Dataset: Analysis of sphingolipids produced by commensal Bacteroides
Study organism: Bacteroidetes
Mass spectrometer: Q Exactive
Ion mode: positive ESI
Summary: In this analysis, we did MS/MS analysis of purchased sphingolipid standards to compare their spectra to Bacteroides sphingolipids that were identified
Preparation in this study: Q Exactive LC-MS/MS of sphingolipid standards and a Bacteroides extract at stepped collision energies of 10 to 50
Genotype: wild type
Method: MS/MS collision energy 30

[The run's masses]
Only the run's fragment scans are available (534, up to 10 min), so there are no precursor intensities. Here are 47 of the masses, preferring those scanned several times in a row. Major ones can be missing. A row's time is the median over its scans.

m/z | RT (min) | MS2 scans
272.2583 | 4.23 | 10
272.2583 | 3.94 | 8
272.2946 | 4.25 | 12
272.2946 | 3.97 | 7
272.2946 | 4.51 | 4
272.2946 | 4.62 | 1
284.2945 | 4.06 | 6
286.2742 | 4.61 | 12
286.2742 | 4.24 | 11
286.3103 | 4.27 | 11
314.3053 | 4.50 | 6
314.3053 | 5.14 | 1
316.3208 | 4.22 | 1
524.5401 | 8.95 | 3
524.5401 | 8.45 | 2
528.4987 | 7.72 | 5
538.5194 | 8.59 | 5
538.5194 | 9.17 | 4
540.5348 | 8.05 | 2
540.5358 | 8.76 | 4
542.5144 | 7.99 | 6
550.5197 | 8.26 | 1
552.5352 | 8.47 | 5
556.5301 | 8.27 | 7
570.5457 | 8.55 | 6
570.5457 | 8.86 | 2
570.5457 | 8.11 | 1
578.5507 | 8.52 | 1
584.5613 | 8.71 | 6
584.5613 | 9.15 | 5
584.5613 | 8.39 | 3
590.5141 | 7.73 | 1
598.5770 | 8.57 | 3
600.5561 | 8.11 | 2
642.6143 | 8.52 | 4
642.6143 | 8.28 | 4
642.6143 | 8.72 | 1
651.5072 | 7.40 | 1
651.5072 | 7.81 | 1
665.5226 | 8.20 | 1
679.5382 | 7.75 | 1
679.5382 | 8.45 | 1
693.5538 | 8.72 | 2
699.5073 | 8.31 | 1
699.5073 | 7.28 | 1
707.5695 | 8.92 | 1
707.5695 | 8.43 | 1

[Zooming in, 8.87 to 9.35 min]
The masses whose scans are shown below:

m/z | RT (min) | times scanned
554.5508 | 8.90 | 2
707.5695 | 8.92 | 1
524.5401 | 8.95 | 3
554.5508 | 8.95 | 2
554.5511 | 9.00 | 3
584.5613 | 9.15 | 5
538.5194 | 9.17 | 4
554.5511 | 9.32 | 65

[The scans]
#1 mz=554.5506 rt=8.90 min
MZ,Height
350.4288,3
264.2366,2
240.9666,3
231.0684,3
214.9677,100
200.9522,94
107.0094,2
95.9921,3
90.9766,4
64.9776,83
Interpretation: Reads as inorganic or metal-containing ion.

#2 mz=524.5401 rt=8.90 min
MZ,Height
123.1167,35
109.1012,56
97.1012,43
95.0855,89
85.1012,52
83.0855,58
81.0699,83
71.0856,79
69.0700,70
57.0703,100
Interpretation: Composition C34H70NO2+; not identified further.
Peaks: 57.0703 C4H9+ | 69.0700 C5H9+ | 71.0856 C5H11+ | 81.0699 C6H9+ | 83.0855 C6H11+ | 85.1012 C6H13+ | 95.0855 C7H11+ | 97.1012 C7H13+ | 109.1012 C8H13+ | 123.1167 C9H15+

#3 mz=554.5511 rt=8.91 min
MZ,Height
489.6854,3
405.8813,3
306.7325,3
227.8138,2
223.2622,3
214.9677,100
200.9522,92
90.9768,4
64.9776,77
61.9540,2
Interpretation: Reads as inorganic or metal-containing ion.

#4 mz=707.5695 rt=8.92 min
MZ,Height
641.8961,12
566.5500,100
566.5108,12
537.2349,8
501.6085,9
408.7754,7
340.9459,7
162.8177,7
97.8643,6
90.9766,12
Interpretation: A weak lead: PE-Cer 36:0;O3, C38H79N2O7P, [M+H]+.
Peaks: 566.5500 C36H72NO3+

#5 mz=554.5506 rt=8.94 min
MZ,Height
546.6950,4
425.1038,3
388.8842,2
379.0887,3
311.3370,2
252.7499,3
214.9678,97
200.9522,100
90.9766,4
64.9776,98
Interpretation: Reads as inorganic or metal-containing ion.

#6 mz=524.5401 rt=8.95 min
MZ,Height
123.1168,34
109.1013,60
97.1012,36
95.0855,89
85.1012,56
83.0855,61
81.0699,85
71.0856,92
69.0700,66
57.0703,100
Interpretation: Composition C34H70NO2+; not identified further.
Peaks: 57.0703 C4H9+ | 69.0700 C5H9+ | 71.0856 C5H11+ | 81.0699 C6H9+ | 83.0855 C6H11+ | 85.1012 C6H13+ | 95.0855 C7H11+ | 97.1012 C7H13+ | 109.1013 C8H13+ | 123.1168 C9H15+

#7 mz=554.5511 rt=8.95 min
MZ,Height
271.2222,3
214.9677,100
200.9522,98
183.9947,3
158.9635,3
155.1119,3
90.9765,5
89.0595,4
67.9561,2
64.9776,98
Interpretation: Reads as inorganic or metal-containing ion.

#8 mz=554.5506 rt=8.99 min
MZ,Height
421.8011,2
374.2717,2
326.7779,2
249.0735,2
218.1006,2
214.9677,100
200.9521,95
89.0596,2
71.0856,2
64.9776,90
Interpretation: Reads as inorganic or metal-containing ion.

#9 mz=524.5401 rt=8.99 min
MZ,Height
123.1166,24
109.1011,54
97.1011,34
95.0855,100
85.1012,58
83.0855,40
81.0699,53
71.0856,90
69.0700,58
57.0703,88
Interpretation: Composition C34H70NO2+; not identified further.
Peaks: 57.0703 C4H9+ | 69.0700 C5H9+ | 71.0856 C5H11+ | 81.0699 C6H9+ | 83.0855 C6H11+ | 85.1012 C6H13+ | 95.0855 C7H11+ | 97.1011 C7H13+ | 109.1011 C8H13+ | 123.1166 C9H15+

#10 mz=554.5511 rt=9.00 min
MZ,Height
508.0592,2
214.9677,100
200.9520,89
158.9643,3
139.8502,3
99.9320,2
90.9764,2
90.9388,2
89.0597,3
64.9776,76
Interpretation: Reads as inorganic or metal-containing ion.

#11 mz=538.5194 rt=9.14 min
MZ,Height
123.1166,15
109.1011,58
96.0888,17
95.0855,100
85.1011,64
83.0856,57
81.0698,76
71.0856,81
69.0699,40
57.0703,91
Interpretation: Ion C34H68NO3+, likely [M+H]+ of C34H67NO3; structure open.
Chance of each structure for C34H67NO3 [M+H]+: 2-(hexadecanoylamino)ethyl hexadecanoate, CCCCCCCCCCCCCCCC(=O)NCCOC(=O)CCCCCCCCCCCCCCC: 10% | other: 90%
Peaks: 57.0703 C4H9+ | 69.0699 C5H9+ | 71.0856 C5H11+ | 81.0698 C6H9+ | 83.0856 C6H11+ | 85.1011 C6H13+ | 95.0855 C7H11+ | 109.1011 C8H13+ | 123.1166 C9H15+

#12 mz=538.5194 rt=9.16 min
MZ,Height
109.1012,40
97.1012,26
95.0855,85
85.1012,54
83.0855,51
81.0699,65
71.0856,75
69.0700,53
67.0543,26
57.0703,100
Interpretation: Ion C34H68NO3+, likely [M+H]+ of C34H67NO3; structure open.
Chance of each structure for C34H67NO3 [M+H]+: 2-(hexadecanoylamino)ethyl hexadecanoate, CCCCCCCCCCCCCCCC(=O)NCCOC(=O)CCCCCCCCCCCCCCC: 10% | other: 90%
Peaks: 57.0703 C4H9+ | 67.0543 C5H7+ | 69.0700 C5H9+ | 71.0856 C5H11+ | 81.0699 C6H9+ | 83.0855 C6H11+ | 85.1012 C6H13+ | 95.0855 C7H11+ | 97.1012 C7H13+ | 109.1012 C8H13+

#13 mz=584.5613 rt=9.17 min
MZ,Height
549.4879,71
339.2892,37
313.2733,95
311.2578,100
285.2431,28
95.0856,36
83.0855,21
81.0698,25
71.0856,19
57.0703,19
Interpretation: Ion formula probably C36H74NO4+.
Peaks: 57.0703 C4H9+ | 71.0856 C5H11+ | 81.0698 C6H9+ | 83.0855 C6H11+ | 95.0856 C7H11+ | 285.2431 C17H33O3+ | 311.2578 C19H35O3+ | 313.2733 C19H37O3+

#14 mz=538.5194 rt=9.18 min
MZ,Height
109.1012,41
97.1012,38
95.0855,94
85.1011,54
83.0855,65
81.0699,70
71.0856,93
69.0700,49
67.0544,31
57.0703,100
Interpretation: Composition C34H68NO3+; not identified further.
Peaks: 57.0703 C4H9+ | 67.0544 C5H7+ | 69.0700 C5H9+ | 71.0856 C5H11+ | 81.0699 C6H9+ | 83.0855 C6H11+ | 85.1011 C6H13+ | 95.0855 C7H11+ | 97.1012 C7H13+ | 109.1012 C8H13+

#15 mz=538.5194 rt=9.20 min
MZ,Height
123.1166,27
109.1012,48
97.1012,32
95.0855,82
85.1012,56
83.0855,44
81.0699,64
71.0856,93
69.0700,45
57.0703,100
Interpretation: Composition C34H68NO3+; not identified further.
Peaks: 57.0703 C4H9+ | 69.0700 C5H9+ | 71.0856 C5H11+ | 81.0699 C6H9+ | 83.0855 C6H11+ | 85.1012 C6H13+ | 95.0855 C7H11+ | 97.1012 C7H13+ | 109.1012 C8H13+ | 123.1166 C9H15+

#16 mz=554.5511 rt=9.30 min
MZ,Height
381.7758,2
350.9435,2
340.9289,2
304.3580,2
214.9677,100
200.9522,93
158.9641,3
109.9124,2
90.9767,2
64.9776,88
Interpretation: Reads as inorganic or metal-containing ion.

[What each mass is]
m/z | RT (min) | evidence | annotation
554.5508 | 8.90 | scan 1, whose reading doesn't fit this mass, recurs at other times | unlabelled (perhaps background, or a peak's tail)
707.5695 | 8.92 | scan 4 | tentatively PE-Cer 36:0;O3, C38H79N2O7P [M+H]+
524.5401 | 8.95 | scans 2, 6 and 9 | C34H70NO2+
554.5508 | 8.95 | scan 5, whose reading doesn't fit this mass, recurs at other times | unlabelled (perhaps background, or a peak's tail)
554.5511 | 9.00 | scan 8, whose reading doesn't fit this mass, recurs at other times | unlabelled (perhaps background, or a peak's tail)
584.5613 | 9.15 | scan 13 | tentatively C36H74NO4+
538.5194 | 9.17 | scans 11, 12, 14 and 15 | probably C34H67NO3 [M+H]+
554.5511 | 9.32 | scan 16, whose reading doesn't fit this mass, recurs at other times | unlabelled (perhaps background, or a peak's tail)